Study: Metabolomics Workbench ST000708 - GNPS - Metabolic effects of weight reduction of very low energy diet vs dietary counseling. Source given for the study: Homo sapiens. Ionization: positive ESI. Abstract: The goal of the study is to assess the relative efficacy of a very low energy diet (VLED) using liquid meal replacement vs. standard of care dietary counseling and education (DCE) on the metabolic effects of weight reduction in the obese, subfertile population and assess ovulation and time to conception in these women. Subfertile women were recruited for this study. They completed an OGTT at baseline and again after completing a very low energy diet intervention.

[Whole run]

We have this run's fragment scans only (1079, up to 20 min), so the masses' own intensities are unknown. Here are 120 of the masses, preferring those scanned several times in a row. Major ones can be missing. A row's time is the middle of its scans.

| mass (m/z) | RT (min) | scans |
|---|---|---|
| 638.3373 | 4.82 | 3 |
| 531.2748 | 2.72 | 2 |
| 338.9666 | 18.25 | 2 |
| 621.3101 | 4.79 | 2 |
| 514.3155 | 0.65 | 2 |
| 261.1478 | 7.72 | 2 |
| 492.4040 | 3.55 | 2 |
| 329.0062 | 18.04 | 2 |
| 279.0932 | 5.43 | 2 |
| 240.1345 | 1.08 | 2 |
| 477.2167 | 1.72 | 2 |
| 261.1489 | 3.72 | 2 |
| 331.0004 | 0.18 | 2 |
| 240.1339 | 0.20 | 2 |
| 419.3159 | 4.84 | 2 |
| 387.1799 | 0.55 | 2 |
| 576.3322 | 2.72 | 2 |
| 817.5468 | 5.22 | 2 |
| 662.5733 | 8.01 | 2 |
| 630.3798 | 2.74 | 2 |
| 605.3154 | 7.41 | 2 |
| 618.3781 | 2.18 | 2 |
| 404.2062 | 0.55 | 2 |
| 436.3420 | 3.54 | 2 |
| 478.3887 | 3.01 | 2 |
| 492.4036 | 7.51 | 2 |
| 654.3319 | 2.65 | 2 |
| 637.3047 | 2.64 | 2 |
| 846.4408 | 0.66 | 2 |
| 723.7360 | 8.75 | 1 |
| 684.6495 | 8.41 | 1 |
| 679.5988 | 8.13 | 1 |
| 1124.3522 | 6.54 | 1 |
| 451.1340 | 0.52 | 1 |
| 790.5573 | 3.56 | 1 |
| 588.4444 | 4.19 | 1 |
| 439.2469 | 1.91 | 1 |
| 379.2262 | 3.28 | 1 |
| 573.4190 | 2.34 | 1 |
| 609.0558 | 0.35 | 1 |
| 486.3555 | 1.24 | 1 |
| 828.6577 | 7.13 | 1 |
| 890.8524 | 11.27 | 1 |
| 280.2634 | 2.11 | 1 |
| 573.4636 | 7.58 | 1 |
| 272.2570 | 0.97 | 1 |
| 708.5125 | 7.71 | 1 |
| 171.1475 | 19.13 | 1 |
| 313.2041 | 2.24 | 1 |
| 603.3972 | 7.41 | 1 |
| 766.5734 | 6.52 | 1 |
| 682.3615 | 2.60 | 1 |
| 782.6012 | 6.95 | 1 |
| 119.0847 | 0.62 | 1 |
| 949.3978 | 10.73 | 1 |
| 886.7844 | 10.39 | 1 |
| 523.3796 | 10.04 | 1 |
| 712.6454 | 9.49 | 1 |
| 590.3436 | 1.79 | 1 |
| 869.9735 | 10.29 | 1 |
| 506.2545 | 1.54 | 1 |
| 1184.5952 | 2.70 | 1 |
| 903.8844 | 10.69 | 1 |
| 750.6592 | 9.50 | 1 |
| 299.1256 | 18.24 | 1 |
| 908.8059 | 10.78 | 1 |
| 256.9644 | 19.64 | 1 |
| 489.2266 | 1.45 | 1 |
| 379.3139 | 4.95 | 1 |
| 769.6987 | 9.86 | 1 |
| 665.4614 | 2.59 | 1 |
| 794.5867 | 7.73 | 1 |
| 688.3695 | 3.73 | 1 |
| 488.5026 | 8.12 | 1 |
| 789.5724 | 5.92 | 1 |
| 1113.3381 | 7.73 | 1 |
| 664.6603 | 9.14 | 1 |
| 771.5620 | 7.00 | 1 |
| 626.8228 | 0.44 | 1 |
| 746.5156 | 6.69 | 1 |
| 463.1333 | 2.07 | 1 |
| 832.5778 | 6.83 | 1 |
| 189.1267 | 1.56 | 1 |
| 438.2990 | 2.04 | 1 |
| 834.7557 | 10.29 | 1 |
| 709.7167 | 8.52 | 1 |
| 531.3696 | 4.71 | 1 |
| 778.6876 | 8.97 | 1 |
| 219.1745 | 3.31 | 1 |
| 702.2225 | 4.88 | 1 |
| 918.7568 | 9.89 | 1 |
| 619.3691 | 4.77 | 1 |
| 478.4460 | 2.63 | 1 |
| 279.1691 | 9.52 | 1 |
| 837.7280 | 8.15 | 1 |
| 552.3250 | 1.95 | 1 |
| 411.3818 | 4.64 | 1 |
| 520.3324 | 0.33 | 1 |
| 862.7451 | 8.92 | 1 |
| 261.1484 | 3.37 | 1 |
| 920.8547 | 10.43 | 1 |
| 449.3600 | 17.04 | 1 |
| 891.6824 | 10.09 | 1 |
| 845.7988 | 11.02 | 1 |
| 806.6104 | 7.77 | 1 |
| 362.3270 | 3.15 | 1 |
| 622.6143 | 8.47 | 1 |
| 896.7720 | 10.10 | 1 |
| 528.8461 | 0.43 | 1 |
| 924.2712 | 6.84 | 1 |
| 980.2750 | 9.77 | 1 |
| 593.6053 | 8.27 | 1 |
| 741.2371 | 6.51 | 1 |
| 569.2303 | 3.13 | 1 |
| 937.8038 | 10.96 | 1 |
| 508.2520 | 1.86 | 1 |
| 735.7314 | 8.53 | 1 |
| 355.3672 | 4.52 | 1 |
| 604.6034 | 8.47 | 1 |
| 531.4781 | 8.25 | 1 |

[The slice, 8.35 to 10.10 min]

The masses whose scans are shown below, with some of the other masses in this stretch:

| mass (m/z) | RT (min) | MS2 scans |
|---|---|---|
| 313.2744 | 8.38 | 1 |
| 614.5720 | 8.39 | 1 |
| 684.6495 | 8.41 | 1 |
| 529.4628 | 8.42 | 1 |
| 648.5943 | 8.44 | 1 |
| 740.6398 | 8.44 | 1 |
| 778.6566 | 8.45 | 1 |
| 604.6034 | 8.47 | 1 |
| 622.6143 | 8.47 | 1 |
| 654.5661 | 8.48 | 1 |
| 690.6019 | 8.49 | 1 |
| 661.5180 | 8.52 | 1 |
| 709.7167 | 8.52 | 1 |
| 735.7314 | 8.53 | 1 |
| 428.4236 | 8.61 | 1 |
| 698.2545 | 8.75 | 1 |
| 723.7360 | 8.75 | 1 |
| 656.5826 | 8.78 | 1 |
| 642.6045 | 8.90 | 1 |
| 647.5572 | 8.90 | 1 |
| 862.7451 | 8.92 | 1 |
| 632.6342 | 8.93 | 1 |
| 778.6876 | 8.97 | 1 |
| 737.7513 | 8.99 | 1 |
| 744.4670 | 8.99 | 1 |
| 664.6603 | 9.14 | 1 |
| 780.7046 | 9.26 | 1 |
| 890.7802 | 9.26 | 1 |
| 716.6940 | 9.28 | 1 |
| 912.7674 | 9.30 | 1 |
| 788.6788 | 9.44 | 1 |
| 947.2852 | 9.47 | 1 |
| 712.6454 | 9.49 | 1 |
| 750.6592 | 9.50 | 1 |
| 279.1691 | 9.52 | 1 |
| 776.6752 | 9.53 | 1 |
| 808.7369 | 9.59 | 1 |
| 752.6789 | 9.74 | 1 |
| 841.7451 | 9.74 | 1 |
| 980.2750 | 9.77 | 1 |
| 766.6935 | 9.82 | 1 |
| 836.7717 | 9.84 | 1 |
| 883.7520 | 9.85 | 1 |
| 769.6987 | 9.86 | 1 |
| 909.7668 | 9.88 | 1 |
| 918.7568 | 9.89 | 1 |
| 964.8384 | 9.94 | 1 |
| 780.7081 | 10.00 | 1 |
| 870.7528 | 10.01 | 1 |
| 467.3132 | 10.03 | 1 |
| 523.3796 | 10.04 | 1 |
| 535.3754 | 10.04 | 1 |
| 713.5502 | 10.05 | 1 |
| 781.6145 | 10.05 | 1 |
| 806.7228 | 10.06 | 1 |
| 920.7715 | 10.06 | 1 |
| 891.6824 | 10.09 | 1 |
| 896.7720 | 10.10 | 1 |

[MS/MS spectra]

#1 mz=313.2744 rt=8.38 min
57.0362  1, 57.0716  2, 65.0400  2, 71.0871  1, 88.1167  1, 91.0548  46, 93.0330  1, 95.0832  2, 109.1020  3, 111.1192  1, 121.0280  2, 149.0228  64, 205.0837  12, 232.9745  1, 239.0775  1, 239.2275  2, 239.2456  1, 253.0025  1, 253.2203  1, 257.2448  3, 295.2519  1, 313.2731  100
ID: Ion formula C19H37O3+; adduct and structure open. Possibly formed in the source.

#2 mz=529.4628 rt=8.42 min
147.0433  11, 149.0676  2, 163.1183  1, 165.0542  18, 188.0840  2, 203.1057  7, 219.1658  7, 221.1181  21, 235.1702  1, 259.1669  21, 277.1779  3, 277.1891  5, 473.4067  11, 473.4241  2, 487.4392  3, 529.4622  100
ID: Tentatively CCCCCCCCCCCCCCCCCCOC(=O)C=Cc1cc(C(C)(C)C)c(O)c(C(C)(C)C)c1 or a related isomer (C35H60O3, [M+H]+). A better scan would help confirm this. Confidence 0.62.
Peak assignments:
147.0433 C9H7O2+
165.0542 C9H9O3+
203.1057 C13H15O2+
221.1181 C13H17O3+
235.1702 C15H23O2+
277.1779 C17H25O3+
529.4622 precursor

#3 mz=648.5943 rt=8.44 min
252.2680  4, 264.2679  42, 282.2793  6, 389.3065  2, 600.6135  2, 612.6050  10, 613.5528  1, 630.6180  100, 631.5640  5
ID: Ion formula C41H78NO4+; adduct and structure open. Much of the strong signal is not assigned to this ion.

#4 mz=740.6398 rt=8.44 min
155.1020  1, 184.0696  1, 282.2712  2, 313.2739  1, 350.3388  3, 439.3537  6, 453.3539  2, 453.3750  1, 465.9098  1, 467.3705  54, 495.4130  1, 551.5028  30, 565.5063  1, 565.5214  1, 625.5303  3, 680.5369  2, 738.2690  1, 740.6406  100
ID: Ion formula probably C44H86NO7+.
Peak assignments:
467.3705 C28H51O5+
551.5028 C35H67O4+ (loss of C9H19NO3)
740.6406 precursor

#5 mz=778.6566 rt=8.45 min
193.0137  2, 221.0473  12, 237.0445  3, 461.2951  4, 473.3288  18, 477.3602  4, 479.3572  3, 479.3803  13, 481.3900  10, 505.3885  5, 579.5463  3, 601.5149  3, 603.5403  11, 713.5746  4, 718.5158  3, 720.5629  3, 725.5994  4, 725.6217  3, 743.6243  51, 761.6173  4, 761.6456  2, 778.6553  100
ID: Ion formula probably C47H88NO7+. A better scan would help confirm this.

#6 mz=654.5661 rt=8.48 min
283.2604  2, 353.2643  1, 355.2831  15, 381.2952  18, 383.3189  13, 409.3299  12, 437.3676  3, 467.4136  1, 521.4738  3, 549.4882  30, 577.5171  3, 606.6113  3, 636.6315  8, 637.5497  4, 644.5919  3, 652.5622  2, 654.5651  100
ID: Ion formula probably C39H76NO6+.
Peak assignments:
355.2831 C21H39O4+
409.3299 C25H45O4+
521.4738 C37H61O+
549.4882 C35H65O4+ (loss of C4H11NO2)
577.5171 C37H69O4+ (loss of C2H7NO2)

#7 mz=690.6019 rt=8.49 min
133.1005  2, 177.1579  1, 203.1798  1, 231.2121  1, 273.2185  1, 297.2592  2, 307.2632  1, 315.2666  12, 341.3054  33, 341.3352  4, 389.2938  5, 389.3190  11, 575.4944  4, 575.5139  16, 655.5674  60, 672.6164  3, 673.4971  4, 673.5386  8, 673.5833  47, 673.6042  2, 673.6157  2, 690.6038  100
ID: Ion formula probably C43H80NO5+.
Peak assignments:
315.2666 C22H35O+
341.3054 C21H41O3+
655.5674 C43H75O4+ (loss of H2O + NH3)
690.6038 precursor

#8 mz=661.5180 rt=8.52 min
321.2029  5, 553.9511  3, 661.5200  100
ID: Ion formula C39H74KO5+; adduct and structure open. This ion alone may not settle the call.

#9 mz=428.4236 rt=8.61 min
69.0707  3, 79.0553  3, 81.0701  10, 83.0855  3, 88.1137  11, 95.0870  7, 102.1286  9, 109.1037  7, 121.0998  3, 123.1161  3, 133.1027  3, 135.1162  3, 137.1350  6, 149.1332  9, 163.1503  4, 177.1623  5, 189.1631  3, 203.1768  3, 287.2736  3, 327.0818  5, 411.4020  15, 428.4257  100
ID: Ion formula probably C30H54N+. A better scan would help confirm this.

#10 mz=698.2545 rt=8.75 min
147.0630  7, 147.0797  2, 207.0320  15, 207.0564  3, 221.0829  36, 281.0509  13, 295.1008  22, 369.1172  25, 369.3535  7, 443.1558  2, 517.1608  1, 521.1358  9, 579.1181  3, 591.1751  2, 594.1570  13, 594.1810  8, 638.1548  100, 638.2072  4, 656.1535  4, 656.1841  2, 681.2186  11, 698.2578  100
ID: Likely siloxane background ion. A better scan would help confirm this. Confidence 0.93.

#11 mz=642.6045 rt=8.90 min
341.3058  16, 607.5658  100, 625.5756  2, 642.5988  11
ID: Ion formula probably C39H80NO5+.
Peak assignments:
341.3058 C21H41O3+
607.5658 C39H75O4+ (loss of H2O + NH3)
642.5988 precursor

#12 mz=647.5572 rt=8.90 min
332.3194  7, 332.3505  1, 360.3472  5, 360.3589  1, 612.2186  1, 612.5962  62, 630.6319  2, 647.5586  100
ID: Ion formula probably C39H76NaO5+.

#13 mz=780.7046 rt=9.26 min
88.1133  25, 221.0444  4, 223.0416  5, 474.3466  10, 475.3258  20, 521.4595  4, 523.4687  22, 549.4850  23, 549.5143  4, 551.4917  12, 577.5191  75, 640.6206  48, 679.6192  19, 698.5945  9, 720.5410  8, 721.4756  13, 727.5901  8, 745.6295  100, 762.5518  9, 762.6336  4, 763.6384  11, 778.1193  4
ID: Ion formula probably C48H94NO6+. Confidence 0.88. Likely class: Glycerolipids. A better scan would help confirm this.
Peak assignments:
523.4687 C33H63O4+
549.4850 C35H65O4+
577.5191 C37H69O4+
640.6206 C40H82NO4+ (loss of C8H12O2)
679.6192 C43H83O5+ (loss of C5H11NO)

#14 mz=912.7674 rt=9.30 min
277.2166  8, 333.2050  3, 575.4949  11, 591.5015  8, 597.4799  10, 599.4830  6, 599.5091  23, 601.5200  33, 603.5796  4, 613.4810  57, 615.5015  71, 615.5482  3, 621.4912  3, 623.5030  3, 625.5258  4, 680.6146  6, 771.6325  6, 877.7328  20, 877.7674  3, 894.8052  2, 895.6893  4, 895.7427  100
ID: Ion formula C57H102NO7+; adduct and structure open. A better scan would help confirm this.

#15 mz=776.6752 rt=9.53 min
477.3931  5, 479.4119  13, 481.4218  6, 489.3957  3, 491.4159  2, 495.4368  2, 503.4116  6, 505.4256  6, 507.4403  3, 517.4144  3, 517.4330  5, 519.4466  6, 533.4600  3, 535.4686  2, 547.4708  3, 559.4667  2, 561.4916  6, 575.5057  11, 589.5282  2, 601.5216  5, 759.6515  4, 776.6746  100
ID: Ion formula C48H90NO6+; adduct and structure open. Confidence 0.99.
Peak assignments:
477.3931 C30H53O4+
481.4218 C30H57O4+
489.3957 C31H53O4+
503.4116 C32H55O4+
505.4256 C32H57O4+
507.4403 C32H59O4+
517.4144 C32H55NO4+•
535.4686 C34H63O4+
547.4708 C35H63O4+
575.5057 C37H67O4+
601.5216 C39H69O4+ (loss of C9H21NO2)
759.6515 C48H87O6+ (loss of NH3)
776.6746 precursor

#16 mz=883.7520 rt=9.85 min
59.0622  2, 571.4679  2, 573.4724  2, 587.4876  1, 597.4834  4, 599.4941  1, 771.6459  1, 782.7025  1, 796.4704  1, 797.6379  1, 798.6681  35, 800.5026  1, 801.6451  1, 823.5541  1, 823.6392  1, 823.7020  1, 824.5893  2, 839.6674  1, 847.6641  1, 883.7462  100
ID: Ion formula probably C55H99N2O6+. This ion alone may not settle the call. Confidence 0.69.
Peak assignments:
571.4679 C32H63N2O6+
597.4834 C34H65N2O6+
798.6681 C51H90O6+•
883.7462 precursor

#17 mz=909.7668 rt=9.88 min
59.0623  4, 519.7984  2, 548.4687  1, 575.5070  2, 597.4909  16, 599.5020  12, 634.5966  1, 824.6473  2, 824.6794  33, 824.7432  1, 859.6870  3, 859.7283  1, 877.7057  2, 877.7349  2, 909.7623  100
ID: Ion formula probably C57H101N2O6+. This ion alone may not settle the call.

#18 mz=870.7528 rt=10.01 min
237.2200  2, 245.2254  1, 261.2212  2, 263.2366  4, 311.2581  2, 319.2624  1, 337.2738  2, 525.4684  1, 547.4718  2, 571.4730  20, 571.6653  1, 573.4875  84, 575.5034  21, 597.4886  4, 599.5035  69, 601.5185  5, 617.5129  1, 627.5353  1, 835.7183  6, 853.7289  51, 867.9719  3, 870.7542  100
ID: triacylglycerol; TG 52:5; C55H96O6; [M+NH4]+.
Peak assignments:
263.2366 C18H31O+
571.4730 C37H63O4+
573.4875 C37H65O4+
575.5034 C37H67O4+
597.4886 C39H65O4+
599.5035 C39H67O4+
601.5185 C39H69O4+
835.7183 C55H95O5+ (loss of H2O + NH3)
853.7289 C55H97O6+ (loss of NH3)
870.7542 precursor

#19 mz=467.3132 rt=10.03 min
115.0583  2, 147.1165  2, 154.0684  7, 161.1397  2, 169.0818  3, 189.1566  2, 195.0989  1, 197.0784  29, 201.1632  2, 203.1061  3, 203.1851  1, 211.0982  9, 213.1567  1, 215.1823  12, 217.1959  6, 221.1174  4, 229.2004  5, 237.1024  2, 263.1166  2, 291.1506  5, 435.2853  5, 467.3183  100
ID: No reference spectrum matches. No confident formula. Neutral losses: CH4O to 435.2853. Fragments with one fitting formula: 161.1397 C6H17N4O+, 147.1165 C11H15+.

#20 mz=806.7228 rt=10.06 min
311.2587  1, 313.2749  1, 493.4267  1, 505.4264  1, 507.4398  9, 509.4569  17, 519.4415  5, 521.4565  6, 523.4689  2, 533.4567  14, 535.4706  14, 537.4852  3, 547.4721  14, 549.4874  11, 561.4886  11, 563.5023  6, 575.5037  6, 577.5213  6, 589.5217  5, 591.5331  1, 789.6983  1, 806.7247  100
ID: Lipid: TG 47:2 (C50H92O6, [M+NH4]+).
Peak assignments:
311.2587 C19H35O3+
313.2749 C19H37O3+
493.4267 C31H57O4+
505.4264 C32H57O4+
507.4398 C32H59O4+
509.4569 C32H61O4+
519.4415 C33H59O4+
521.4565 C33H61O4+
523.4689 C33H63O4+
533.4567 C34H61O4+
535.4706 C34H63O4+
537.4852 C34H65O4+
547.4721 C35H63O4+
549.4874 C35H65O4+
561.4886 C36H65O4+
563.5023 C36H67O4+
575.5037 C37H67O4+
577.5213 C37H69O4+
591.5331 C38H71O4+
789.6983 C50H93O6+ (loss of NH3)
806.7247 precursor

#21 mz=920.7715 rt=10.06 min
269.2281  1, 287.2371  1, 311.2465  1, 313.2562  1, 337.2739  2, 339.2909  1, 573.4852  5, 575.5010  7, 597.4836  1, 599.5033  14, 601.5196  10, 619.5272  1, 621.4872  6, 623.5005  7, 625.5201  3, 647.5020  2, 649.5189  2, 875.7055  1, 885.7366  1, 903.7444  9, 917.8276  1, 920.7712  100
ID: triacylglycerol; TG 56:8; C59H98O6; [M+NH4]+. Sum composition; the individual chains are not resolved.
Peak assignments:
287.2371 C20H31O+
337.2739 C21H37O3+
573.4852 C37H65O4+
575.5010 C37H67O4+
599.5033 C39H67O4+
601.5196 C39H69O4+
619.5272 C39H71O5+
621.4872 C41H65O4+
623.5005 C41H67O4+
625.5201 C41H69O4+
647.5020 C43H67O4+
649.5189 C43H69O4+
885.7366 C59H97O5+ (loss of H2O + NH3)
903.7444 C59H99O6+ (loss of NH3)
920.7712 precursor

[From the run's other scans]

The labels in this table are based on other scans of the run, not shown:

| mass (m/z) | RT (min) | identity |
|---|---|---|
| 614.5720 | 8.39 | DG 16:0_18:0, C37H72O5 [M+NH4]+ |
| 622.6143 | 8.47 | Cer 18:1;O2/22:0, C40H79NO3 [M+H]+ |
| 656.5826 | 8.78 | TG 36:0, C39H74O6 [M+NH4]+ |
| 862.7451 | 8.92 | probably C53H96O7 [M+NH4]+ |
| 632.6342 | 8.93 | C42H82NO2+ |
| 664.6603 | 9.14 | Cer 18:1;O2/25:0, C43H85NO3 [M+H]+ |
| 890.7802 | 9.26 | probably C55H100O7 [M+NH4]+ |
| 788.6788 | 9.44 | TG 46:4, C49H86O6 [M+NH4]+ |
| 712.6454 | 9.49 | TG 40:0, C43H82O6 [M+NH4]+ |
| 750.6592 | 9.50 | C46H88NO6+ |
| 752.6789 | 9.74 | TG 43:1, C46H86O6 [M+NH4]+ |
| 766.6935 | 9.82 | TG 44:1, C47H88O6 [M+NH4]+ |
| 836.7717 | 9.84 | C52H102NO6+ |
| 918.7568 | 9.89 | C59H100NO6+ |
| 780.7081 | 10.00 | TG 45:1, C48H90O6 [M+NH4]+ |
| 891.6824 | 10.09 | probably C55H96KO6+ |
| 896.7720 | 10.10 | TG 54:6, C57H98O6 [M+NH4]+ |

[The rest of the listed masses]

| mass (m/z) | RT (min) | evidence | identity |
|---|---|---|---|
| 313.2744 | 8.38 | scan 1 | probably C19H37O3+ |
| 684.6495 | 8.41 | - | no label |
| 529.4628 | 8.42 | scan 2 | tentatively CCCCCCCCCCCCCCCCCCOC(=O)C=Cc1cc(C(C)(C)C)c(O)c(C(C)(C)C)c1 or an isomer, C35H60O3 [M+H]+, usually a lab contaminant |
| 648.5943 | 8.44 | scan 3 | probably C41H78NO4+ (the spectrum may be mixed) |
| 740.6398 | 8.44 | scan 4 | tentatively C44H86NO7+ |
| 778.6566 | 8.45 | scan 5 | tentatively C47H88NO7+ |
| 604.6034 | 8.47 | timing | probably [M+H-H2O]+ of the molecule that gives 622.6143 (Cer 18:1;O2/22:0) |
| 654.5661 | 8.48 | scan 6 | tentatively C39H76NO6+ |
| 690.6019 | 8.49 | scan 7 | tentatively C43H80NO5+ |
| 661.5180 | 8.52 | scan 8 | probably C39H74KO5+ |
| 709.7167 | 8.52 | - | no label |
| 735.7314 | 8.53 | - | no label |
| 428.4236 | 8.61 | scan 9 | tentatively C30H54N+ |
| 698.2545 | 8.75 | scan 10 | probably a siloxane background ion |
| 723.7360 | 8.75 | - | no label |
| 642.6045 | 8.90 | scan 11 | tentatively C39H80NO5+ |
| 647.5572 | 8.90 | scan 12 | tentatively C39H76NaO5+ |
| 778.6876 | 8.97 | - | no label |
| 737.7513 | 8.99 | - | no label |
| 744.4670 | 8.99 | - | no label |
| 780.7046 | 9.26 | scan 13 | tentatively C48H94NO6+ |
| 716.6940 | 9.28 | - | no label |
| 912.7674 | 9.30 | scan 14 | probably C57H102NO7+ |
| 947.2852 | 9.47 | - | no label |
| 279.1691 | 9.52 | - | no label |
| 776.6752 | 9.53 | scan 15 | C48H90NO6+ |
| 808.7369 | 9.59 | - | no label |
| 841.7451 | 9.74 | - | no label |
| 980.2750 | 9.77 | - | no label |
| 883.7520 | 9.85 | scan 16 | tentatively C55H99N2O6+ |
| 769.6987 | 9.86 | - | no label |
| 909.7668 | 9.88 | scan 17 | tentatively C57H101N2O6+ |
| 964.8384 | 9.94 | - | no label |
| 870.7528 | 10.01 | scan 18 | TG 52:5, C55H96O6 [M+NH4]+ |
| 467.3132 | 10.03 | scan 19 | no label |
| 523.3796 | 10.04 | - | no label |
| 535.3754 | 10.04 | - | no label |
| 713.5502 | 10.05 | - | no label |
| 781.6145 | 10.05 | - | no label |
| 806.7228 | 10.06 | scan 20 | TG 47:2, C50H92O6 [M+NH4]+ |
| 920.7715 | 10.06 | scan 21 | TG 56:8, C59H98O6 [M+NH4]+ |

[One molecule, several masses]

- At 8.47 min, 2 masses probably come from one molecule, Cer 18:1;O2/22:0 (C40H79NO3): 622.6143 [M+H]+ and 604.6034 [M+H-H2O]+.